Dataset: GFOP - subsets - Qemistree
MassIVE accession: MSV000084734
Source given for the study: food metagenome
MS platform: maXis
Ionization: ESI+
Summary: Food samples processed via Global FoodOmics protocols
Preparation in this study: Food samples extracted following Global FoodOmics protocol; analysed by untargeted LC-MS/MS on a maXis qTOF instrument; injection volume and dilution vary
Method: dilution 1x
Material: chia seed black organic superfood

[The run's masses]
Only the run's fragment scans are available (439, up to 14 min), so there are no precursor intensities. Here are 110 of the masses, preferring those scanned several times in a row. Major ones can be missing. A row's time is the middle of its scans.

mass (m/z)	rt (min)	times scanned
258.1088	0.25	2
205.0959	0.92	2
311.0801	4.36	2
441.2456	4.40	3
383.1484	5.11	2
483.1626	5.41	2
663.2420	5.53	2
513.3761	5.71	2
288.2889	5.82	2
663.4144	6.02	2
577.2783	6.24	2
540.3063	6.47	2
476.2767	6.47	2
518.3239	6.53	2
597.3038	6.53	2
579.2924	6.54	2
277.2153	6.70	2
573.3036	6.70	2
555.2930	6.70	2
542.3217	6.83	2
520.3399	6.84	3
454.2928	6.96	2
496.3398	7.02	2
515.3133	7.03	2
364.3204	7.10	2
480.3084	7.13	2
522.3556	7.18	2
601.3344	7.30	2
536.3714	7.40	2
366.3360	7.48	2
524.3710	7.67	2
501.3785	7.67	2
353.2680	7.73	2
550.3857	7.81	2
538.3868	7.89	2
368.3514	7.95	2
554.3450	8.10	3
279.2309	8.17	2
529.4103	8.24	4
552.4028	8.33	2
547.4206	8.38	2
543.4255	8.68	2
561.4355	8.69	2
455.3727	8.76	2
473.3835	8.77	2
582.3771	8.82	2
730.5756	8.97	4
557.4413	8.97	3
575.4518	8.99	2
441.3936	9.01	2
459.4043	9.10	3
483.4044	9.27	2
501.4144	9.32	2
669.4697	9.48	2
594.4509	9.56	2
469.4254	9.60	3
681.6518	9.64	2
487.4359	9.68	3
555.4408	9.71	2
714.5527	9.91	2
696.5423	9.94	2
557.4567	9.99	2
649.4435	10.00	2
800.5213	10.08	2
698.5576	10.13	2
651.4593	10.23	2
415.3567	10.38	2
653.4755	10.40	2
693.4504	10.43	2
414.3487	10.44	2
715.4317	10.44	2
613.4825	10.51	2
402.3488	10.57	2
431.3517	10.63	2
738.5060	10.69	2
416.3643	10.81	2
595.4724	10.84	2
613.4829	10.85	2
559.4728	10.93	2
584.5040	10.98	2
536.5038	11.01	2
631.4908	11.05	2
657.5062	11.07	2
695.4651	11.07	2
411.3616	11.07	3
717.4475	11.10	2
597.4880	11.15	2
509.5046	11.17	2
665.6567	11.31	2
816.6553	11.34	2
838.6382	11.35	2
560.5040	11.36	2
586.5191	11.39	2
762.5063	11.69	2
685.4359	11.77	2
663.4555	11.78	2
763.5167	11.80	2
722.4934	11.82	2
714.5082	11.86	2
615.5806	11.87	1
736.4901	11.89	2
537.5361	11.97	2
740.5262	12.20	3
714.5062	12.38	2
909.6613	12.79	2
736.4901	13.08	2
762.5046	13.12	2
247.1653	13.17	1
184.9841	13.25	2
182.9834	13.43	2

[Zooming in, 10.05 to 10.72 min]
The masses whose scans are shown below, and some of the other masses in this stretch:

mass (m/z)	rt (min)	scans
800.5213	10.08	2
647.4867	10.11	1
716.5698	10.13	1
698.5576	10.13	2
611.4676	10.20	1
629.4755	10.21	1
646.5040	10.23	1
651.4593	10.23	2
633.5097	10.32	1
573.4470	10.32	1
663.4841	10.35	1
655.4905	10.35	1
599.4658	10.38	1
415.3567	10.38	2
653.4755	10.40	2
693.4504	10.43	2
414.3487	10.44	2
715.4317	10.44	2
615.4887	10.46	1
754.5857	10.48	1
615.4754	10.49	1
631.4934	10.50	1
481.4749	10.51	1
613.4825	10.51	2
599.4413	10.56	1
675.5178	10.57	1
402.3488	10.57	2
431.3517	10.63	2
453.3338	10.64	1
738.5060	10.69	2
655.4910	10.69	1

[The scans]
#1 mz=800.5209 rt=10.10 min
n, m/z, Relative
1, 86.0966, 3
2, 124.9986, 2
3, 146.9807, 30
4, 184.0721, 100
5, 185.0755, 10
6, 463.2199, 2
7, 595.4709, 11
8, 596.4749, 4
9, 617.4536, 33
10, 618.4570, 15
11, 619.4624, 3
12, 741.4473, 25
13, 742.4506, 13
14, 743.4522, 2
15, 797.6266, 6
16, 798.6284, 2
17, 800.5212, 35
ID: Composition C44H76NNaO8P+; not identified further. (p = 0.98). Class: Glycerophospholipids.
Assigned peaks:
  146.9807 C2H5NaO4P+
  741.4473 C41H67NaO8P+ (C3H9N lost)
  742.4506 C41H68NaO8P+•
  800.5212 C44H76NNaO8P+ (precursor)

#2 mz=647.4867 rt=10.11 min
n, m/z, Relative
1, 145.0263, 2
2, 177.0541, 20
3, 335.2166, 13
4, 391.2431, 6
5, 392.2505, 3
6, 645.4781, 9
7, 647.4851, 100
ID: Ion formula probably C37H68NaO7+. This scan alone may not settle the call. (p = 0.70).
Assigned peaks:
  145.0263 C7H6NaO2+
  177.0541 C10H9O3+
  335.2166 C18H32NaO4+
  391.2431 C21H36NaO5+

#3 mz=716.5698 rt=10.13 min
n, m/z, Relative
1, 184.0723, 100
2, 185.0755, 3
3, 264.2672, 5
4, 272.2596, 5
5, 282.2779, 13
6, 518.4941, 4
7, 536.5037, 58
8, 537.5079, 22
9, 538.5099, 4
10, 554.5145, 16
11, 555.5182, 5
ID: Precursor loses C6H10O5 to 554.5145, C6H12O6 to 536.5037. No formula scored well. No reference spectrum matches.

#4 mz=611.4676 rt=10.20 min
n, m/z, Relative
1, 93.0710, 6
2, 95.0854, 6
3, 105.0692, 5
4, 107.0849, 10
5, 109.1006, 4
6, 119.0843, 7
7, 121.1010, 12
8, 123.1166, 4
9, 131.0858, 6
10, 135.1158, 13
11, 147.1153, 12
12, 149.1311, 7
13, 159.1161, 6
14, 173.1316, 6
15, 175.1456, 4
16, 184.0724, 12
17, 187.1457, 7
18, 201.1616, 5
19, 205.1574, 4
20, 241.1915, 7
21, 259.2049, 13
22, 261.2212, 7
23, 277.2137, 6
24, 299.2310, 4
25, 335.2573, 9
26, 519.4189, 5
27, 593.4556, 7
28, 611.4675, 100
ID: Precursor loses H2O to 593.4556. Fragments with one fitting formula: 173.1316 C13H17+, 159.1161 C12H15+, 149.1311 C11H17+, 135.1158 C10H15+, 131.0858 C10H11+, 123.1166 C9H15+, 121.1010 C9H13+, 119.0843 C9H11+, 109.1006 C8H13+, 107.0849 C8H11+, 105.0692 C8H9+, 95.0854 C7H11+. No formula scored well. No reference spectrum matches. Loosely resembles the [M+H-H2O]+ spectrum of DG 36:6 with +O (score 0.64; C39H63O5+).

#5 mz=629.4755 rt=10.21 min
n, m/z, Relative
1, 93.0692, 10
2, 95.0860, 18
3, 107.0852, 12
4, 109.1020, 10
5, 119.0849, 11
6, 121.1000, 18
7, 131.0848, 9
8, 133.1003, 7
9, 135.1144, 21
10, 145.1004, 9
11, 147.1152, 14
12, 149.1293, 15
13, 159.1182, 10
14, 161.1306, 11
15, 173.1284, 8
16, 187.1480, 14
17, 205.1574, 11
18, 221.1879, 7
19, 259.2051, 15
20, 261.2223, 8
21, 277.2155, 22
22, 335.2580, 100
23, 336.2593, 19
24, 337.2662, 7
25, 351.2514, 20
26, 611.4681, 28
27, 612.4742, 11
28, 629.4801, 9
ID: Ion C39H65O6+, likely [M+H]+ of C39H64O6; structure open. (p = 0.92).
Assigned peaks:
  93.0692 C7H9+
  95.0860 C7H11+
  107.0852 C8H11+
  119.0849 C9H11+
  121.1000 C9H13+
  131.0848 C10H11+
  133.1003 C10H13+
  145.1004 C11H13+
  147.1152 C11H15+
  161.1306 C12H17+
  187.1480 C14H19+
  205.1574 C14H21O+
  221.1879 C15H25O+
  259.2051 C18H27O+
  277.2155 C18H29O2+
  335.2580 C21H35O3+
  351.2514 C21H35O4+
  611.4681 C39H63O5+ (H2O lost)
  629.4801 C39H65O6+ (precursor)

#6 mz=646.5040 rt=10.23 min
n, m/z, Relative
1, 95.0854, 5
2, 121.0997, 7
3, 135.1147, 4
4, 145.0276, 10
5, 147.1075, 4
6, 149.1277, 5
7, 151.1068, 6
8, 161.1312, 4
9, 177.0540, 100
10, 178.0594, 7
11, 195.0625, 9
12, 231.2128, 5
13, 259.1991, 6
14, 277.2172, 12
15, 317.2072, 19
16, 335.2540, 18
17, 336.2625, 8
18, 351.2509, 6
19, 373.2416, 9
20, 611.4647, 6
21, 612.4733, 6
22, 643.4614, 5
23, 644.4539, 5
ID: Appears at about the same time as scan 5, and together they fit one molecule, C39H64O6, as [M+H]+ there and [M+NH4]+ here. The ion is then C39H68NO6+.
Assigned peaks:
  95.0854 C7H11+
  121.0997 C9H13+
  145.0276 C9H5O2+
  161.1312 C12H17+
  177.0540 C10H9O3+
  351.2509 C21H35O4+
  611.4647 C39H63O5+ (H2O + NH3 lost)

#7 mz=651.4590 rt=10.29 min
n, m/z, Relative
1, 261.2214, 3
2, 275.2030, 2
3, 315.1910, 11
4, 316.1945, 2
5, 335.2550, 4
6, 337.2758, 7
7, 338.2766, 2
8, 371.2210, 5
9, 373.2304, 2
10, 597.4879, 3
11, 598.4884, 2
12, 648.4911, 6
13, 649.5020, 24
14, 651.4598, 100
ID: Appears at about the same time as scan 5, and the two masses fit one molecule, C39H64O6, as [M+H]+ there and [M+Na]+ here. The ion is then C39H64NaO6+.

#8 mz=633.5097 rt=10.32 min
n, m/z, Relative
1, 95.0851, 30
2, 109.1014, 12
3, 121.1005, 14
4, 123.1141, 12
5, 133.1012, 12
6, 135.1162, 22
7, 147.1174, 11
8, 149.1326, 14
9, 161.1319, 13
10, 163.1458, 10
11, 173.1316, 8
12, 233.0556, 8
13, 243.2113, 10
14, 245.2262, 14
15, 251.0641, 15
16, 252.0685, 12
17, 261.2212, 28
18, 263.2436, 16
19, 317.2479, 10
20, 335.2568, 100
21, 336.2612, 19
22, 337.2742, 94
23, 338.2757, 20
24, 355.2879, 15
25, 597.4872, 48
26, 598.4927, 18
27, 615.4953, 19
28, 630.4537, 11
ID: [M+H]+ of C39H68O6; a weak lead is CCCCCC=CCC=CCCCCCCCC(=O)OCC(COO)OC(=O)CCCCCCCC=CCC=CCCCCC or something close to it. (p = 0.51).
Assigned peaks:
  95.0851 C7H11+
  109.1014 C8H13+
  121.1005 C9H13+
  133.1012 C10H13+
  135.1162 C10H15+
  149.1326 C11H17+
  161.1319 C12H17+
  173.1316 C13H17+
  245.2262 C18H29+
  261.2212 C18H29O+
  317.2479 C21H33O2+
  335.2568 C21H35O3+
  337.2742 C21H37O3+
  597.4872 C39H65O4+ (2 H2O lost)
  615.4953 C39H67O5+ (H2O lost)

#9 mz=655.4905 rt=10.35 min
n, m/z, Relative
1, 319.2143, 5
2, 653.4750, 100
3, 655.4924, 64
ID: Appears at about the same time as scan 8, and the two masses fit one molecule, C39H68O6, as [M+H]+ there and [M+Na]+ here. That would make the ion C39H68NaO6+.

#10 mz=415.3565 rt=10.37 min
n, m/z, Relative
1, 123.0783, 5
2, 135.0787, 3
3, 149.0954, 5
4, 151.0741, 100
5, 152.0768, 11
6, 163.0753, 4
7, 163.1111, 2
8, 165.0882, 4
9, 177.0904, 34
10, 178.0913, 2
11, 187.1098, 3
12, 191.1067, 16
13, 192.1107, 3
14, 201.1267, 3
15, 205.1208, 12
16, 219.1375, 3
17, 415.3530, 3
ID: Ion formula probably C28H47O2+. (p = 0.87).
Ranked candidates for C28H46O2 [M+H]+:
  CC(C)=CCCC(C)CCCC(C)CCCC1(C)CCc2cc(O)c(C)c(C)c2O1: 0.28
  CC(C)=CCCC(C)CCCC(C)CCCC1(C)CCc2c(C)c(O)cc(C)c2O1: 0.13
  other: 0.59
Assigned peaks:
  149.0954 C10H13O+
  151.0741 C9H11O2+
  163.0753 C10H11O2+
  177.0904 C11H13O2+
  191.1067 C12H15O2+
  205.1208 C13H17O2+
  415.3530 C28H47O2+ (precursor)

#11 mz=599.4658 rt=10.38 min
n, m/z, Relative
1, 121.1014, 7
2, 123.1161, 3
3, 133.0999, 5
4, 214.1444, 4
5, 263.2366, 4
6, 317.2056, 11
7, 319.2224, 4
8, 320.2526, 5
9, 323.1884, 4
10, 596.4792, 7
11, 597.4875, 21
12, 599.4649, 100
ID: Ion formula probably C36H64NaO5+. This scan alone may not settle the call. (p = 0.65).
Assigned peaks:
  121.1014 C9H13+
  123.1161 C9H15+
  133.0999 C10H13+
  263.2366 C18H31O+
  317.2056 C18H30NaO3+
  319.2224 C18H32NaO3+
  599.4649 C36H64NaO5+ (precursor)

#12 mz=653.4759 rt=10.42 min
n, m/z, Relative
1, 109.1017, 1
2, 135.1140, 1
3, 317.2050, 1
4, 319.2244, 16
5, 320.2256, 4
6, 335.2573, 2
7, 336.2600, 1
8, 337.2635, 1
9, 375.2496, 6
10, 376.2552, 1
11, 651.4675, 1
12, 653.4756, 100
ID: Ion formula probably C39H66NaO6+.
Assigned peaks:
  109.1017 C8H13+
  317.2050 C18H30NaO3+
  335.2573 C21H35O3+
  653.4756 C39H66NaO6+ (precursor)

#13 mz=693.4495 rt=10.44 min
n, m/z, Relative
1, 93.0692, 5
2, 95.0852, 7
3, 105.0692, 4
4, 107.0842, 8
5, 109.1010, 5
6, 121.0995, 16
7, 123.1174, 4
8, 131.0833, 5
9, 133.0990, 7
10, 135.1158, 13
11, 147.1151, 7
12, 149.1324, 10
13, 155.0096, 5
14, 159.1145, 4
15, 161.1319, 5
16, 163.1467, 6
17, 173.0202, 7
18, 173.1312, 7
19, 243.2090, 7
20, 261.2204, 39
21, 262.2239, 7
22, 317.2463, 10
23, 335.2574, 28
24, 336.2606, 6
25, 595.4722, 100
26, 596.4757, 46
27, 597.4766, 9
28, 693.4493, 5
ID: Likely the lipid PA 36:6 (C39H65O8P, [M+H]+). (p = 0.74).
Assigned peaks:
  93.0692 C7H9+
  95.0852 C7H11+
  107.0842 C8H11+
  109.1010 C8H13+
  121.0995 C9H13+
  135.1158 C10H15+
  147.1151 C11H15+
  149.1324 C11H17+
  155.0096 C3H8O5P+
  161.1319 C12H17+
  163.1467 C12H19+
  173.0202 C3H10O6P+
  173.1312 C13H17+
  243.2090 C18H27+
  261.2204 C18H29O+
  317.2463 C21H33O2+
  335.2574 C21H35O3+
  595.4722 C39H63O4+ (H3PO4 lost)
  693.4493 C39H66O8P+ (precursor)

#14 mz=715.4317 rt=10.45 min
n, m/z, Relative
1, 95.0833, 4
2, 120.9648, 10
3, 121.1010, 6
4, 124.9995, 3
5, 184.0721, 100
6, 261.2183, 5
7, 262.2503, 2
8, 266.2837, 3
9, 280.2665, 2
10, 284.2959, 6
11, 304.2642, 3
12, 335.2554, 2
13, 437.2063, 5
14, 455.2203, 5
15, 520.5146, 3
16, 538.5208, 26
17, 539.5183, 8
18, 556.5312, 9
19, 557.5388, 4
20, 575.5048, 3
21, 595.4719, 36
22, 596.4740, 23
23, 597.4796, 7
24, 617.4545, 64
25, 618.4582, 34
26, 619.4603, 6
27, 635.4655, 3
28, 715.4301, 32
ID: Appears at about the same time as scan 13, and together they fit one molecule, C39H65O8P, as [M+H]+ there and [M+Na]+ here. From this scan alone: Precursor loses H3PO4 to 617.4545. Fragments with one fitting formula: 121.1010 C9H13+. No formula scored well. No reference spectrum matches.

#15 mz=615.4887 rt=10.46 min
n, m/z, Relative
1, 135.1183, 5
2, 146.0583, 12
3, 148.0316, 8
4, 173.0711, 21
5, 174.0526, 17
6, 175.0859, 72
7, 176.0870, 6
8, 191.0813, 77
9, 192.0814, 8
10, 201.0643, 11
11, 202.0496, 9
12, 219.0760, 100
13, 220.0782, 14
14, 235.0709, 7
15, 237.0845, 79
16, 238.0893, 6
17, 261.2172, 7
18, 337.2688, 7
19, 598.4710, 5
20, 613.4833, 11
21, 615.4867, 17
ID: Ion formula probably C39H65O5+. The selected precursor is its M+2 isotope peak.

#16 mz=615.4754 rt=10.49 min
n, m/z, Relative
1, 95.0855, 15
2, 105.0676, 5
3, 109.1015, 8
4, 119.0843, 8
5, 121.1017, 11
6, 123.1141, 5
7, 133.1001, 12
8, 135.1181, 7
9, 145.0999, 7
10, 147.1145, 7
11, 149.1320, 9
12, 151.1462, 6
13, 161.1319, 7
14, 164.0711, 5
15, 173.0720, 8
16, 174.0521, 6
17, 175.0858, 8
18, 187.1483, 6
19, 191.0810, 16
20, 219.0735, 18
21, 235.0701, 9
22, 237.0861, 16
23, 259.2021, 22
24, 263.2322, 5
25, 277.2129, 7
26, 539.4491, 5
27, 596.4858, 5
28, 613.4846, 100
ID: Fragments with one fitting formula: 161.1319 C12H17+, 149.1320 C11H17+, 145.0999 C11H13+, 133.1001 C10H13+, 121.1017 C9H13+, 119.0843 C9H11+, 109.1015 C8H13+, 95.0855 C7H11+. No formula scored well. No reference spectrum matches.

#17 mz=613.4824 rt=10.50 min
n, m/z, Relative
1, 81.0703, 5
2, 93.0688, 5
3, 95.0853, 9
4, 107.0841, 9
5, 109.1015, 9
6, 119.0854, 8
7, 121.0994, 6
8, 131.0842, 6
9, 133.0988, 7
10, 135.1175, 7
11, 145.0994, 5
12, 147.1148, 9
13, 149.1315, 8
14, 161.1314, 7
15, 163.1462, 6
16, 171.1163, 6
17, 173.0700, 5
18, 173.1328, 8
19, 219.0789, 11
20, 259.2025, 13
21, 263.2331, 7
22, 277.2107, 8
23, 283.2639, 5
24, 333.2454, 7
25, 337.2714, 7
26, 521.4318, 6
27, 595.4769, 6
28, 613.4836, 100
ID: Ion formula probably C39H65O5+. (p = 0.84). Class: Glycerolipids.
Assigned peaks:
  81.0703 C6H9+
  93.0688 C7H9+
  95.0853 C7H11+
  107.0841 C8H11+
  109.1015 C8H13+
  119.0854 C9H11+
  131.0842 C10H11+
  145.0994 C11H13+
  149.1315 C11H17+
  161.1314 C12H17+
  163.1462 C12H19+
  171.1163 C13H15+
  173.1328 C13H17+
  219.0789 C16H11O+
  337.2714 C21H37O3+
  521.4318 C36H57O2+ (C3H8O3 lost)
  613.4836 C39H65O5+ (precursor)

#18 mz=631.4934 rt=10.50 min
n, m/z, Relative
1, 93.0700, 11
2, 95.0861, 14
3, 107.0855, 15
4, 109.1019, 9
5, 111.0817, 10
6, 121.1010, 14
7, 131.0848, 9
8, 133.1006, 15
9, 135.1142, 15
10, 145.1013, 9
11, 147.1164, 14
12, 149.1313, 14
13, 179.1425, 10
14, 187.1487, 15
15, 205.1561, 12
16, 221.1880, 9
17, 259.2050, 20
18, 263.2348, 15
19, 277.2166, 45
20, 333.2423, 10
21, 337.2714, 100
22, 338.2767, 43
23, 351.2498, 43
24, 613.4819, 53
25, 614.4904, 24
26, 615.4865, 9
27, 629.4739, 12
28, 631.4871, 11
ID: Ion formula probably C39H67O6+.
Assigned peaks:
  93.0700 C7H9+
  95.0861 C7H11+
  107.0855 C8H11+
  121.1010 C9H13+
  131.0848 C10H11+
  133.1006 C10H13+
  145.1013 C11H13+
  147.1164 C11H15+
  149.1313 C11H17+
  179.1425 C12H19O+
  221.1880 C15H25O+
  259.2050 C18H27O+
  263.2348 C18H31O+
  277.2166 C18H29O2+
  333.2423 C21H33O3+
  337.2714 C21H37O3+
  351.2498 C21H35O4+
  613.4819 C39H65O5+ (H2O lost)
  614.4904 C39H66O5+•
  631.4871 C39H67O6+ (precursor)

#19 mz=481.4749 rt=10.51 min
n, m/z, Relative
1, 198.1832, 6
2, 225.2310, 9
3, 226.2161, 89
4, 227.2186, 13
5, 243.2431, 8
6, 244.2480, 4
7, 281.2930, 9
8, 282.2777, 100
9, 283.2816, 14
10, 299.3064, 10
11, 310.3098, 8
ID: Ion C30H61N2O2+, likely [M+H]+ of C30H60N2O2; structure open. (p = 0.97).
Ranked candidates for C30H60N2O2 [M+H]+:
  CCCCCCCCCCCCCCCC(=O)NCCNC(=O)CCCCCCCCCCC (in silico): 0.18
  other: 0.82
Assigned peaks:
  198.1832 C12H24NO+
  225.2310 C14H29N2+
  226.2161 C14H28NO+
  243.2431 C14H31N2O+
  281.2930 C18H37N2+
  282.2777 C18H36NO+
  310.3098 C20H40NO+

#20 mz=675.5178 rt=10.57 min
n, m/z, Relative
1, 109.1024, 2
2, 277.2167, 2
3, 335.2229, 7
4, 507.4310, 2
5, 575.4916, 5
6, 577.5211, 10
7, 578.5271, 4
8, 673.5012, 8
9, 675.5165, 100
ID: Ion formula probably C39H72NaO7+. This scan alone may not settle the call.

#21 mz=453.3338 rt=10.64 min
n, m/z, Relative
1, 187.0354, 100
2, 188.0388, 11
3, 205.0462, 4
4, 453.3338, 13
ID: Ion formula probably C28H46NaO3+. (p = 0.58).
Ranked candidates for C28H46O3 [M+Na]+:
  Cc1c(O)cc2c(c1C=O)OC(C)(CCCC(C)CCCC(C)CCCC(C)C)CC2: 0.11
  Cc1cc(O)c(C=O)c2c1OC(C)(CCCC(C)CCCC(C)CCCC(C)C)CC2: 0.10
  CC(=O)c1c(O)ccc2c1OC(C)(CCCC(C)CCCC(C)CCCC(C)C)CC2: 0.06
  CC(=O)c1cc2c(cc1O)OC(C)(CCCC(C)CCCC(C)CCCC(C)C)CC2: 0.04
  other: 0.69
Assigned peaks:
  187.0354 C9H8NaO3+
  453.3338 C28H46NaO3+ (precursor)

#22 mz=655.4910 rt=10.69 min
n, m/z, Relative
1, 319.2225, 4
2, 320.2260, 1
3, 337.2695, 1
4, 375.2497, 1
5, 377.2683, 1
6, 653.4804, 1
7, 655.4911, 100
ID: Ion C39H68NaO6+, likely [M+Na]+ of C39H68O6; structure open. (p = 0.76).
Assigned peaks:
  319.2225 C18H32NaO3+
  337.2695 C19H38NaO3+
  377.2683 C23H37O4+
  655.4911 C39H68NaO6+ (precursor)

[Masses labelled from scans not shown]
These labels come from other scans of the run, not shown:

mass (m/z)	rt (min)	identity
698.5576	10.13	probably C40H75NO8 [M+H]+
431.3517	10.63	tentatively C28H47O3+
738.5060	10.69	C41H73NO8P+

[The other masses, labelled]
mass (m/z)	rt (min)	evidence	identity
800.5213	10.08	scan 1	C44H76NNaO8P+
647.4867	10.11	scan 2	tentatively C37H68NaO7+
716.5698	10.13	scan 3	not assigned
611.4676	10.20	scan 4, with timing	probably [M+H-H2O]+ of the molecule that gives 629.4755 (C39H64O6)
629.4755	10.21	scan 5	probably C39H64O6 [M+H]+
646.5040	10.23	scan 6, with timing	probably [M+NH4]+ of the molecule that gives 629.4755 (C39H64O6)
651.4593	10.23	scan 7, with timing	probably [M+Na]+ of the molecule that gives 629.4755 (C39H64O6)
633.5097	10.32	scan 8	tentatively CCCCCC=CCC=CCCCCCCCC(=O)OCC(COO)OC(=O)CCCCCCCC=CCC=CCCCCC or an isomer, C39H68O6 [M+H]+
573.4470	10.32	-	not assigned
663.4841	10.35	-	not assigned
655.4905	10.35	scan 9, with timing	probably [M+Na]+ of the molecule that gives 633.5097 (C39H68O6)
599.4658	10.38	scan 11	tentatively C36H64NaO5+
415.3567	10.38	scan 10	tentatively C28H47O2+
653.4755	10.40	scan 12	tentatively C39H66NaO6+
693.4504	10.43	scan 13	likely PA 36:6, C39H65O8P [M+H]+
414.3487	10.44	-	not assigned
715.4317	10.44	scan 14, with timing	probably [M+Na]+ of the molecule that gives 693.4504 (likely PA 36:6)
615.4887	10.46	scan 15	perhaps an isotope peak of C39H65O5+
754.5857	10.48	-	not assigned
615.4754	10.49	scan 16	not assigned
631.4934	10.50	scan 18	tentatively C39H67O6+
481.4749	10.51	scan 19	probably C30H60N2O2 [M+H]+
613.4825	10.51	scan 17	tentatively C39H65O5+
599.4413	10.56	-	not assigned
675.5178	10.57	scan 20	tentatively C39H72NaO7+
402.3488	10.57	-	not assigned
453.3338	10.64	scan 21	tentatively C28H46NaO3+
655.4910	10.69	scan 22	probably C39H68O6 [M+Na]+

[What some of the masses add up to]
- At 10.21 min, 4 masses probably come from one molecule, C39H64O6: 629.4755 [M+H]+, 651.4593 [M+Na]+, 646.5040 [M+NH4]+ and 611.4676 [M+H-H2O]+.
- At 10.32 min, 2 masses probably come from one molecule, tentatively CCCCCC=CCC=CCCCCCCCC(=O)OCC(COO)OC(=O)CCCCCCCC=CCC=CCCCCC or an isomer (C39H68O6): 633.5097 [M+H]+ and 655.4905 [M+Na]+.
- At 10.43 min, 2 masses probably come from one molecule, likely PA 36:6 (C39H65O8P): 693.4504 [M+H]+ and 715.4317 [M+Na]+.